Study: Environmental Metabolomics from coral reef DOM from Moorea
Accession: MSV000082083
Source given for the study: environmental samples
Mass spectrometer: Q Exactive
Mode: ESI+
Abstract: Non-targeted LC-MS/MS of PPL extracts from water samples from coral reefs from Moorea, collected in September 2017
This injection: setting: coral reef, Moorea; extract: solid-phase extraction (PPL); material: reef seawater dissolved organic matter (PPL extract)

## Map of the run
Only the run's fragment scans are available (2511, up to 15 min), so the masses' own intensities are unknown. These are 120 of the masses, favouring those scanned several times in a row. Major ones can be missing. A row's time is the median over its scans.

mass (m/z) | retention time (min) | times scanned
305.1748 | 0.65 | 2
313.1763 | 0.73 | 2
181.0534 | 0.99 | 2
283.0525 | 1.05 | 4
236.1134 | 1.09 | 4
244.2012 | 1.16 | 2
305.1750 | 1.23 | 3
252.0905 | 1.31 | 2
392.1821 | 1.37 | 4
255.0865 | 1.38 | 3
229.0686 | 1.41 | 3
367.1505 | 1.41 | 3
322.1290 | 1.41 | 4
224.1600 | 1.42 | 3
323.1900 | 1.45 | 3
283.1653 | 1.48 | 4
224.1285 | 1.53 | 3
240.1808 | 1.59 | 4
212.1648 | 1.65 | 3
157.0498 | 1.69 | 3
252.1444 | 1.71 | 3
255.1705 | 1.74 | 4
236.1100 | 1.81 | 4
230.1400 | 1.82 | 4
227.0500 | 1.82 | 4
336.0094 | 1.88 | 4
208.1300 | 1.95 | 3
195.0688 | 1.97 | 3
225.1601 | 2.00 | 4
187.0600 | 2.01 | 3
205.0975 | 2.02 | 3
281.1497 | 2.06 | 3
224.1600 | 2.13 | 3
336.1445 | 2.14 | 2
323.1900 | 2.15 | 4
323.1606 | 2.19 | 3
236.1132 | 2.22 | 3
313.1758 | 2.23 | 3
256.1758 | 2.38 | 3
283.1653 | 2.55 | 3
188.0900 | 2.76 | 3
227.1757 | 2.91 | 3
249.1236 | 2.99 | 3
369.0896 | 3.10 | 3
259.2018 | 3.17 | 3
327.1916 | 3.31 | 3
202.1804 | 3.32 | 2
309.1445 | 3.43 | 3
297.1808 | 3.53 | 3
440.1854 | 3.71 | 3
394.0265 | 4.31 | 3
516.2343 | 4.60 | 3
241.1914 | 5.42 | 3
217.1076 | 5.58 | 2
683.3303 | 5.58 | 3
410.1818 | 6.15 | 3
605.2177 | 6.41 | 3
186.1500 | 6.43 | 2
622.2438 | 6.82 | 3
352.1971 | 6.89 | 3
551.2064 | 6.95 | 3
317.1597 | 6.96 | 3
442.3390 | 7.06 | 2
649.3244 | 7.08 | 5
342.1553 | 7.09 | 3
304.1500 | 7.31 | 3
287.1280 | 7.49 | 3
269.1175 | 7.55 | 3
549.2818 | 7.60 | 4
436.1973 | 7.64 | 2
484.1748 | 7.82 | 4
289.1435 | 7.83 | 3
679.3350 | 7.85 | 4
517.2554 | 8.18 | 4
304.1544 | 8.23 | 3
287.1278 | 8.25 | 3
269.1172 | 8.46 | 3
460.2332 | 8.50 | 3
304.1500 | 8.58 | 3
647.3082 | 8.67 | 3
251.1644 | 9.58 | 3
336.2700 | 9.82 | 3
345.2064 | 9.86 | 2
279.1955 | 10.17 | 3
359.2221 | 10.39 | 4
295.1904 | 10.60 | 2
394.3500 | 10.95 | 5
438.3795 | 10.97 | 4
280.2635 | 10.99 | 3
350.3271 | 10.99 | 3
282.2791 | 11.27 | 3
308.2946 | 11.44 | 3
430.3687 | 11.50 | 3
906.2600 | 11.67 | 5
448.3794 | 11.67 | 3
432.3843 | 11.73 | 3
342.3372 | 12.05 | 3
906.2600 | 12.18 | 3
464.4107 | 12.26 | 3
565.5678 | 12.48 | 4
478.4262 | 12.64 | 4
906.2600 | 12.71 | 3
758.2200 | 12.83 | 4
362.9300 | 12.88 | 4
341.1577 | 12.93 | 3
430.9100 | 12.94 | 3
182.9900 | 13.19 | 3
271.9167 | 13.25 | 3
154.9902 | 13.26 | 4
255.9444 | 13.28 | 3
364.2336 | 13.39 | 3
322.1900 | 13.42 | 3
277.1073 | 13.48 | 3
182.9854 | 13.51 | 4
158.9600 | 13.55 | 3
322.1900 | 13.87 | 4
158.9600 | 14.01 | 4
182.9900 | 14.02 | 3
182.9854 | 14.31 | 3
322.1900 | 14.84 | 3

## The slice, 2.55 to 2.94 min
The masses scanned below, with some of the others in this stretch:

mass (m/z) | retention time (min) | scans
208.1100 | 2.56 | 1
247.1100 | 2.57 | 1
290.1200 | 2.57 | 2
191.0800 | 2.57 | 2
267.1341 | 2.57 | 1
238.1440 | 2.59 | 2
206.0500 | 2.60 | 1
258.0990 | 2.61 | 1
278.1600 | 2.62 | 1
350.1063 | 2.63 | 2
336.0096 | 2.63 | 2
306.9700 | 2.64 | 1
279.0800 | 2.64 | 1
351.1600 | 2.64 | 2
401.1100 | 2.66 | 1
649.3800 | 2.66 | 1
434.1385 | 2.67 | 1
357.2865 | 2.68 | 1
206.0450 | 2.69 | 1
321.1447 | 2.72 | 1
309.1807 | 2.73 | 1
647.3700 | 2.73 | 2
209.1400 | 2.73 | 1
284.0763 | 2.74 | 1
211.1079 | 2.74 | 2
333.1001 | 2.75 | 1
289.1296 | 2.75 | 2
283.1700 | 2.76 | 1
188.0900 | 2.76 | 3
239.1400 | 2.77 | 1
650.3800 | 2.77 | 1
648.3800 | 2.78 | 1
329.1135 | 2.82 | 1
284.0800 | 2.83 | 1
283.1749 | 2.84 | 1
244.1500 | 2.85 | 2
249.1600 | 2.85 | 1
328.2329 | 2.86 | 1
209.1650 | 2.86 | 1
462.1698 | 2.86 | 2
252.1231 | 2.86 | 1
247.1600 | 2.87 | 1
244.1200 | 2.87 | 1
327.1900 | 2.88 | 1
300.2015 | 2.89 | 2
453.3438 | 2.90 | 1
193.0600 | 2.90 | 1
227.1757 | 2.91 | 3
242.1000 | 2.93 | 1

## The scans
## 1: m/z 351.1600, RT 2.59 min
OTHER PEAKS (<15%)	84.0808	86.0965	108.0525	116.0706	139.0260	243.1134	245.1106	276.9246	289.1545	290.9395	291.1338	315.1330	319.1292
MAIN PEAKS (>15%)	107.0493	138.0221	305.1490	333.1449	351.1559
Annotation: Probably not a sample metabolite as such: calcium adduct ion, CaC16H27N2O4+. Estimated probability 0.51.

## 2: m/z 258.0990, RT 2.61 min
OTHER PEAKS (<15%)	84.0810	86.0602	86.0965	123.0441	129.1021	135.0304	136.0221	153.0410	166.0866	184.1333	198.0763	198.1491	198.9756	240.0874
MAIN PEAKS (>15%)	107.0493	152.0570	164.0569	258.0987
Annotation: C12H12N5O2+; most likely C12H11N5O2 as [M+H]+. No structure assigned. Estimated probability 0.98.
Candidates for C12H11N5O2 [M+H]+, with the chance of each: 2-[(4-hydroxyphenyl)methylamino]-1,7-dihydropurin-6-one, O=c1[nH]c(NCc2ccc(O)cc2)nc2nc[nH]c12 (0.48); not listed (0.52)
Fragment ions: 258.0987 C12H12N5O2+ (precursor); 164.0569 C6H6N5O+ (loss of C6H6O); 153.0410 C5H5N4O2+; 152.0570 C5H6N5O+; 107.0493 C7H7O+

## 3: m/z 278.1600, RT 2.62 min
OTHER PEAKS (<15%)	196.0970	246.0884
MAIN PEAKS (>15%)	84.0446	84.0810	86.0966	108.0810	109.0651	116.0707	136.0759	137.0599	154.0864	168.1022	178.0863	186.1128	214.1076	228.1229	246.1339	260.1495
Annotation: C12H24NO6+; most likely C12H23NO6 as [M+H]+. No structure assigned. Estimated probability 0.84.
Fragment ions: 260.1495 C12H22NO5+ (loss of H2O); 246.1339 C11H20NO5+ (loss of CH4O); 228.1229 C11H18NO4+; 214.1076 C10H16NO4+; 196.0970 C10H14NO3+; 186.1128 C9H16NO3+ (loss of C3H8O3); 178.0863 C10H12NO2+; 168.1022 C9H14NO2+; 137.0599 C8H9O2+; 136.0759 C8H10NO+; 116.0707 C5H10NO2+; 109.0651 C7H9O+; 108.0810 C7H10N+; 86.0966 C5H12N+; 84.0810 C5H10N+; 84.0446 C4H6NO+

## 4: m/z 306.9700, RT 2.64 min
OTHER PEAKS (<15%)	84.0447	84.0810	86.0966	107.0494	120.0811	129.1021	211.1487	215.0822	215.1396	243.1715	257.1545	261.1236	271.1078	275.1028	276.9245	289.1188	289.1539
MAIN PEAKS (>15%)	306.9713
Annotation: By mass alone: 86.0966 C5H12N+, 84.0810 C5H10N+, 84.0447 C4H6NO+. Formula: undetermined. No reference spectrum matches.

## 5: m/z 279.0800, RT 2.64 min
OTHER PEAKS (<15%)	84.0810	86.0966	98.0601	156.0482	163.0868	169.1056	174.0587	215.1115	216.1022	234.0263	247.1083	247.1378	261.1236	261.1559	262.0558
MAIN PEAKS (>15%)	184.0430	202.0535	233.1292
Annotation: Best ion formula, uncertain: C13H15N2O3S+. Estimated probability 0.57.
Fragment ions: 247.1083 C13H15N2O3+ (loss of S); 216.1022 C13H14NO2+ (loss of HNOS); 202.0535 C8H12NO3S+ (loss of C5H3N); 184.0430 C8H10NO2S+ (loss of C5H5NO); 174.0587 C7H12NO2S+; 163.0868 C9H11N2O+; 156.0482 C7H10NOS+

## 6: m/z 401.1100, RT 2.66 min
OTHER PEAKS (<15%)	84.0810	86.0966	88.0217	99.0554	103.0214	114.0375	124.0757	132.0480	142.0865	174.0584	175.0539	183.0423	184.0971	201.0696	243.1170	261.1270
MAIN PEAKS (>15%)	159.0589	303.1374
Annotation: By mass alone: 142.0865 C7H12NO2+, 99.0554 C4H7N2O+. Formula candidates: C19H21N4O2S2+ 0.47. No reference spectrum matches.

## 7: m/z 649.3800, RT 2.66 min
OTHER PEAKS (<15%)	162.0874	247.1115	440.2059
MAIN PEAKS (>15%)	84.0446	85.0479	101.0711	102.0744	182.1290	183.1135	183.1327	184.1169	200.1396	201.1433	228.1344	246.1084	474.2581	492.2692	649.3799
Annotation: By mass alone: 101.0711 C4H9N2O+, 84.0446 C4H6NO+. Formula: undetermined. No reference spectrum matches.

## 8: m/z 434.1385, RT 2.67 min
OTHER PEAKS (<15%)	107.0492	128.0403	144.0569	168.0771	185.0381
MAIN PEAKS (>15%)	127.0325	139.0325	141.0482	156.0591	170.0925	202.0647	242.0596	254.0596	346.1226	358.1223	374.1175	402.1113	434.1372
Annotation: Mass differences fit C2H4O2 to 374.1175. Formula candidates: C20H24N3O6S+ 0.85. If right, neutral C20H23N3O6S, [M+H]+. Under C20H24N3O6S+: peaks explained: 402.1113 C19H20N3O5S+, 374.1175 C18H20N3O4S+, 358.1223 C18H20N3O3S+, 346.1226 C17H20N3O3S+, 170.0925 C7H12N3O2+, 168.0771 C7H10N3O2+, 156.0591 C6H10N3S+, 141.0482 C6H9N2S+, 139.0325 C6H7N2S+, 127.0325 C5H7N2S+, 107.0492 C7H7O+. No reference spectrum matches.

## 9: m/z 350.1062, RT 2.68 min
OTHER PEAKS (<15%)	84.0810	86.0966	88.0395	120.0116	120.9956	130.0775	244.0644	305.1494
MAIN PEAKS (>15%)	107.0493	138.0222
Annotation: Best ion formula, uncertain: C11H21NNaO10+. Another ion of the same compound would help confirm this. Estimated probability 0.54.
Fragment ions: 107.0493 C7H7O+

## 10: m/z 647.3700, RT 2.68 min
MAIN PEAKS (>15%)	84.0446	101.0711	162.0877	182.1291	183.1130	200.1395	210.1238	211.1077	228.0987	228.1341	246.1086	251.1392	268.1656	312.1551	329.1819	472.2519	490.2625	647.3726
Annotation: By mass alone: 101.0711 C4H9N2O+, 84.0446 C4H6NO+. Formula: undetermined. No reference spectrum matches.

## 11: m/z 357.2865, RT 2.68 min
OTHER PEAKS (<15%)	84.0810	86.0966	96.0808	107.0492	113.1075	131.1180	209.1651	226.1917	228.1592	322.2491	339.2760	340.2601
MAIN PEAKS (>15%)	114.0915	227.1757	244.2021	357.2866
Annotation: C18H37N4O3+; most likely C18H36N4O3 as [M+H]+. No structure assigned. Estimated probability 0.99.
Candidates for C18H36N4O3 [M+H]+, with the chance of each: NCCCCCC(=O)NCCCCCC(=O)NCCCCCC(N)=O (in silico) (0.21); not listed (0.79)
Fragment ions: 357.2866 C18H37N4O3+ (precursor); 340.2601 C18H34N3O3+ (loss of NH3); 339.2760 C18H35N4O2+ (loss of H2O); 322.2491 C18H32N3O2+ (loss of H2O + NH3); 244.2021 C12H26N3O2+; 227.1757 C12H23N2O2+; 226.1917 C12H24N3O+; 209.1651 C12H21N2O+; 131.1180 C6H15N2O+; 114.0915 C6H12NO+; 113.1075 C6H13N2+; 96.0808 C6H10N+; 84.0810 C5H10N+

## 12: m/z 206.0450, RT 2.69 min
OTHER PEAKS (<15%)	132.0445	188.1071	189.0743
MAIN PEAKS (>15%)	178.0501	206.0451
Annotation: [M+H]+ of C10H7NO4; best candidate, uncertain: xanthurenic acid, O=C(O)c1cc(O)c2cccc(O)c2n1. Estimated probability 0.58. Likely class: Quinolines and derivatives.
Candidates for C10H7NO4 [M+H]+, with the chance of each: xanthurenic acid, O=C(O)c1cc(O)c2cccc(O)c2n1 (0.58); 6-hydroxykynurenic acid, O=C(O)c1cc(=O)c2cc(O)ccc2[nH]1 (0.05); not listed (0.37)
Fragment ions: 206.0451 C10H8NO4+ (precursor); 178.0501 C9H8NO3+ (loss of CO)

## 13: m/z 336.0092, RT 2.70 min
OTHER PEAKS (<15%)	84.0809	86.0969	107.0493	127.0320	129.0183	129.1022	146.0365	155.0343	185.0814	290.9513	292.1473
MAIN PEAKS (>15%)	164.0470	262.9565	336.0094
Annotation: Mass differences fit C2H7N to 290.9513. Formula candidates: C8H12NNaO10P+ 0.48. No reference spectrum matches.

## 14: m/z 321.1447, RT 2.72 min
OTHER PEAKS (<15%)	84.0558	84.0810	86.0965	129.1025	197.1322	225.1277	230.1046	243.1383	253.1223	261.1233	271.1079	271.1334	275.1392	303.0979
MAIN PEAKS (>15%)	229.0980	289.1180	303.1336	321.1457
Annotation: Composition C16H21N2O5+; not identified further. Estimated probability 0.99.
Fragment ions: 321.1457 C16H21N2O5+ (precursor); 303.1336 C16H19N2O4+ (loss of H2O); 289.1180 C15H17N2O4+ (loss of CH4O); 275.1392 C15H19N2O3+ (loss of CH2O2); 271.1079 C15H15N2O3+; 261.1233 C14H17N2O3+ (loss of C2H4O2); 230.1046 C13H14N2O2+•; 229.0980 C13H13N2O2+ (loss of C3H8O3); 197.1322 C15H17+; 129.1025 C6H13N2O+; 86.0965 C5H12N+; 84.0810 C5H10N+

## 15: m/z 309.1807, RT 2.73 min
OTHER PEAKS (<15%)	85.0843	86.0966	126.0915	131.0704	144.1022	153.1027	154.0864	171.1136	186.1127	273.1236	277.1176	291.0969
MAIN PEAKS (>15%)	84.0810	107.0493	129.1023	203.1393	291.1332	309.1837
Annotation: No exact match. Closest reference: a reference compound, CC(=O)NC(CCCCNCc1ccccc1O)C(=O)O ([M+H]+ 295.1652), shifted by +14.0157 (+CH2). (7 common, 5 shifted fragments) So [M+H]+ of C16H24N2O4. The scaffold is a hypothesis.
Fragment ions: 309.1837 C16H25N2O4+ (precursor); 203.1393 C9H19N2O3+; 186.1127 C9H16NO3+; 171.1136 C8H15N2O2+; 153.1027 C8H13N2O+; 144.1022 C7H14NO2+; 129.1023 C6H13N2O+; 126.0915 C7H12NO+; 107.0493 C7H7O+; 84.0810 C5H10N+

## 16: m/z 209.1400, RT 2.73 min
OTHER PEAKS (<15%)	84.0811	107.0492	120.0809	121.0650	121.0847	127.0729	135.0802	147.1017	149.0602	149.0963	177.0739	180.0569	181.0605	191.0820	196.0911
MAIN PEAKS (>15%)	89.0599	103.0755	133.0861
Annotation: By mass alone: 133.0861 C6H13O3+, 103.0755 C5H11O2+, 89.0599 C4H9O2+. Formula: undetermined. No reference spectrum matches.

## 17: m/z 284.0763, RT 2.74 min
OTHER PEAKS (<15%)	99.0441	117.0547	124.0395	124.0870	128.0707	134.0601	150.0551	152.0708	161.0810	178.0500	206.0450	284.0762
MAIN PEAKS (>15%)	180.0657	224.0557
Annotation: C12H14NO7+; most likely C12H13NO7 as [M+H]+. No structure assigned. Estimated probability 0.74.
Fragment ions: 284.0762 C12H14NO7+ (precursor); 224.0557 C10H10NO5+ (loss of C2H4O2); 180.0657 C9H10NO3+; 178.0500 C9H8NO3+; 134.0601 C8H8NO+; 128.0707 C6H10NO2+; 117.0547 C5H9O3+; 99.0441 C5H7O2+

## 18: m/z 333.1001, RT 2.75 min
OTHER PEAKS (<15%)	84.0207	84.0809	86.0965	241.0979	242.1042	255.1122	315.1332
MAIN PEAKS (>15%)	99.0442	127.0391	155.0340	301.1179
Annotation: By mass alone: 155.0340 C7H7O4+, 127.0391 C6H7O3+, 99.0442 C5H7O2+. Formula candidates: C16H18N2O4P+ 0.61; C17H18ClN2O3+ 0.13. If right, neutral C16H17N2O4P, [M+H]+. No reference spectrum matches.

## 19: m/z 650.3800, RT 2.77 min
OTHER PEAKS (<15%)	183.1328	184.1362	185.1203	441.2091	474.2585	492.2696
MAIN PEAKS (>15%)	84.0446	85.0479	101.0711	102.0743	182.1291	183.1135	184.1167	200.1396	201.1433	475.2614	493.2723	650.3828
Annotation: By mass alone: 101.0711 C4H9N2O+, 84.0446 C4H6NO+. Formula: undetermined. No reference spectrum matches.

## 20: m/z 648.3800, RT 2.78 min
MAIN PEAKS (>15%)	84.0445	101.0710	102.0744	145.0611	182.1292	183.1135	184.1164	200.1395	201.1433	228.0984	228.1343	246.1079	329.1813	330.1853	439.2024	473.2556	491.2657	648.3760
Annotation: Best ion formula, uncertain: C33H54N5O6S+. Estimated probability 0.56.
Fragment ions: 648.3760 C33H54N5O6S+ (precursor); 473.2556 C22H39N3O6S+•; 439.2024 C20H31N4O5S+; 228.1343 C10H18N3O3+; 228.0984 C9H14N3O4+; 200.1395 C9H18N3O2+; 183.1135 C9H15N2O2+; 182.1292 C9H16N3O+; 145.0611 C5H9N2O3+; 101.0710 C4H9N2O+; 84.0445 C4H6NO+

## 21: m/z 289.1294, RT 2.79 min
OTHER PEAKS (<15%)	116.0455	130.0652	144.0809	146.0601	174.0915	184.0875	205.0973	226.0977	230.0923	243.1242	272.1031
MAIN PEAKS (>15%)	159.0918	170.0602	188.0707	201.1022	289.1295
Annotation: C14H17N4O3+; most likely C14H16N4O3 as [M+H]+. No structure assigned. Estimated probability 0.95. Likely class: Carboxylic acids and derivatives.
Fragment ions: 289.1295 C14H17N4O3+ (precursor); 272.1031 C14H14N3O3+ (loss of NH3); 230.0923 C12H12N3O2+ (loss of C2H5NO); 201.1022 C12H13N2O+ (loss of C2H4N2O2); 188.0707 C11H10NO2+; 184.0875 C11H10N3+; 174.0915 C11H12NO+; 170.0602 C11H8NO+; 159.0918 C10H11N2+; 146.0601 C9H8NO+; 130.0652 C9H8N+; 116.0455 C3H6N3O2+

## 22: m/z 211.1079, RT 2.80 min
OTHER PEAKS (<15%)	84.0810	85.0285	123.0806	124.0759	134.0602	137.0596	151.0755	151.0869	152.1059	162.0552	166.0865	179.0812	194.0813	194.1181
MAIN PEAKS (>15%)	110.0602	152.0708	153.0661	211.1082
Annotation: Composition C10H15N2O3+; not identified further. Estimated probability 1.00.
Fragment ions: 211.1082 C10H15N2O3+ (precursor); 194.0813 C10H12NO3+ (loss of NH3); 179.0812 C9H11N2O2+ (loss of CH4O); 166.0865 C9H12NO2+ (loss of CH3NO); 153.0661 C7H9N2O2+ (loss of C3H6O); 152.0708 C8H10NO2+ (loss of C2H5NO); 151.0869 C8H11N2O+ (loss of C2H4O2); 151.0755 C9H11O2+ (loss of CH4N2O); 134.0602 C8H8NO+ (loss of C2H7NO2); 124.0759 C7H10NO+ (loss of C3H5NO2); 110.0602 C6H8NO+; 85.0285 C4H5O2+; 84.0810 C5H10N+

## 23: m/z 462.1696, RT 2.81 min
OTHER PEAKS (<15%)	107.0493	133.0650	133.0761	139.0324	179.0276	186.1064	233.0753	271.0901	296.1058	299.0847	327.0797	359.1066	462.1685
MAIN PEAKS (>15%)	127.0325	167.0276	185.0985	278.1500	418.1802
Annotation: Best ion formula, uncertain: C22H28N3O6S+. Estimated probability 0.53.
Fragment ions: 462.1685 C22H28N3O6S+ (precursor); 418.1802 C21H28N3O4S+ (loss of CO2); 359.1066 C18H19N2O4S+; 327.0797 C17H15N2O3S+; 299.0847 C16H15N2O2S+; 296.1058 C13H18N3O3S+; 278.1500 C14H20N3O3+; 271.0901 C15H15N2OS+; 233.0753 C12H13N2OS+; 186.1064 C8H16N3S+; 179.0276 C8H7N2OS+; 167.0276 C7H7N2OS+; 139.0324 C6H7N2S+; 133.0761 C8H9N2+; 133.0650 C9H9O+; 127.0325 C5H7N2S+; 107.0493 C7H7O+

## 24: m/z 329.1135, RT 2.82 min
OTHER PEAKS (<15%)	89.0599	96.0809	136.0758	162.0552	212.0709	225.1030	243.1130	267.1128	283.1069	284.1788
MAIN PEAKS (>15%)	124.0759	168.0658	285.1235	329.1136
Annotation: C17H17N2O5+; most likely C17H16N2O5 as [M+H]+. No structure assigned. Estimated probability 0.74.
Fragment ions: 329.1136 C17H17N2O5+ (precursor); 285.1235 C16H17N2O3+ (loss of CO2); 267.1128 C16H15N2O2+ (loss of CH2O3); 243.1130 C14H15N2O2+ (loss of C3H2O3); 168.0658 C8H10NO3+; 162.0552 C9H8NO2+; 124.0759 C7H10NO+

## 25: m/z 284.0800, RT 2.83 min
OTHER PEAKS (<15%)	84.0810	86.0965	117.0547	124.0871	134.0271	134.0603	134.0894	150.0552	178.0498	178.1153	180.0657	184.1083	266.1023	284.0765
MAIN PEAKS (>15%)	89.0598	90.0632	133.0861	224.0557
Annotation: By mass alone: 133.0861 C6H13O3+, 124.0871 C6H10N3+, 89.0598 C4H9O2+, 84.0810 C5H10N+. Formula: undetermined. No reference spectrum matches.

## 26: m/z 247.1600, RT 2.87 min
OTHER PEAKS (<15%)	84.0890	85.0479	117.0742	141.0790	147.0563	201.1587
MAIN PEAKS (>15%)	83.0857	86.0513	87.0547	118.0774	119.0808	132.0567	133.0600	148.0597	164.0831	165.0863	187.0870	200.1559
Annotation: Formula: undetermined. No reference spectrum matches.

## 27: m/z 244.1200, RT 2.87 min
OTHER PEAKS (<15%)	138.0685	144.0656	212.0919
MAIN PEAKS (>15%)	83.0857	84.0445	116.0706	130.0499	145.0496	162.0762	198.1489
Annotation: C11H18NO5+; most likely C11H17NO5 as [M+H]+. No structure assigned. Estimated probability 0.91. Likely class: Carboxylic acids and derivatives.
Fragment ions: 162.0762 C6H12NO4+ (loss of C5H6O); 145.0496 C6H9O4+ (loss of C5H9NO); 130.0499 C5H8NO3+; 116.0706 C5H10NO2+; 84.0445 C4H6NO+; 83.0857 C6H11+

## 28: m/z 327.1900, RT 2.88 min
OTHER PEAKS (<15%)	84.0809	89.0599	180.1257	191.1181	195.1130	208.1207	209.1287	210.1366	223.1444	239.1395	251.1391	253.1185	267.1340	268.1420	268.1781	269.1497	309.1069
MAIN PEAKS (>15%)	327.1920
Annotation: By mass alone: 89.0599 C4H9O2+, 84.0809 C5H10N+. Formula: undetermined. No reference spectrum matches.

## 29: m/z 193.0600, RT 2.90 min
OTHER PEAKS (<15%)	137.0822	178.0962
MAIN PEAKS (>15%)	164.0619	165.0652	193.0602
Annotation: Mass differences fit CO to 165.0652. Formula: undetermined. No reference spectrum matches.

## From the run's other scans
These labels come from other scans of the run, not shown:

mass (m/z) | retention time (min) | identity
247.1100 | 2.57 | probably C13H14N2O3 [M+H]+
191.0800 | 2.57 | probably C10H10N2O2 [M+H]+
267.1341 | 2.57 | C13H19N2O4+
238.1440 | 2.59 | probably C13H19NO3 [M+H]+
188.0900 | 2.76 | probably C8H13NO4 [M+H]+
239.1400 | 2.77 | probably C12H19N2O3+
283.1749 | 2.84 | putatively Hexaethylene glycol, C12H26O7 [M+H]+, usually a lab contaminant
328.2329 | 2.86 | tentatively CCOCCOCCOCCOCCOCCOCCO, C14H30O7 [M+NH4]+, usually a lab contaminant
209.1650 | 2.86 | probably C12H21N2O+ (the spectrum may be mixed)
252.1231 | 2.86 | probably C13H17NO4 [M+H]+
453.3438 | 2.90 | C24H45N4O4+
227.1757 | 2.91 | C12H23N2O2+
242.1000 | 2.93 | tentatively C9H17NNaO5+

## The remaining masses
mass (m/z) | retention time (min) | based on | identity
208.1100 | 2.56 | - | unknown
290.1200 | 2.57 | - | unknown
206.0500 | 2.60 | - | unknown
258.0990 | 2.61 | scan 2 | probably C12H11N5O2 [M+H]+
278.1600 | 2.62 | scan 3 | probably C12H23NO6 [M+H]+
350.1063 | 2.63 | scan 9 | tentatively C11H21NNaO10+
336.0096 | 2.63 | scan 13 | unknown
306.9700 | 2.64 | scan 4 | unknown
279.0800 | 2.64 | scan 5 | tentatively C13H15N2O3S+
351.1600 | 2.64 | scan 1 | probably a calcium adduct ion
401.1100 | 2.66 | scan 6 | unknown
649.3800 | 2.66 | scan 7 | unknown
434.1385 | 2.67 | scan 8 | unknown
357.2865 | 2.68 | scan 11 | probably C18H36N4O3 [M+H]+
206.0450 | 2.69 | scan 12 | tentatively xanthurenic acid, C10H7NO4 [M+H]+
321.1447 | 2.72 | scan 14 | C16H21N2O5+
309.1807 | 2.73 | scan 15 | probably C16H24N2O4 [M+H]+
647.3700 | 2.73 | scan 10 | unknown
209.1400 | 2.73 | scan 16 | unknown
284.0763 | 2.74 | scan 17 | probably C12H13NO7 [M+H]+
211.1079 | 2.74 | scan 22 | C10H15N2O3+
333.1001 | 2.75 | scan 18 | unknown
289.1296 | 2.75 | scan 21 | probably C14H16N4O3 [M+H]+
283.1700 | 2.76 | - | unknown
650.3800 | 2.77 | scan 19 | unknown
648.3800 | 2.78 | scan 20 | tentatively C33H54N5O6S+
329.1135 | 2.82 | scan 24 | probably C17H16N2O5 [M+H]+
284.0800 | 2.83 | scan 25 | unknown
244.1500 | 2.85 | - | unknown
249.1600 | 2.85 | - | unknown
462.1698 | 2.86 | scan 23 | tentatively C22H28N3O6S+
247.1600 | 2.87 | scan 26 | unknown
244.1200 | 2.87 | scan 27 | probably C11H17NO5 [M+H]+
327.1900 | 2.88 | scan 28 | unknown
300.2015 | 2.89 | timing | probably [M+NH4]+ of the molecule that gives 283.1749 (putatively Hexaethylene glycol), usually a lab contaminant
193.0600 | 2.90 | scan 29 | unknown

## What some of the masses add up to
- At 2.84 min, 2 masses probably come from one molecule, putatively Hexaethylene glycol (C12H26O7), usually a lab contaminant: 283.1749 [M+H]+ and 300.2015 [M+NH4]+.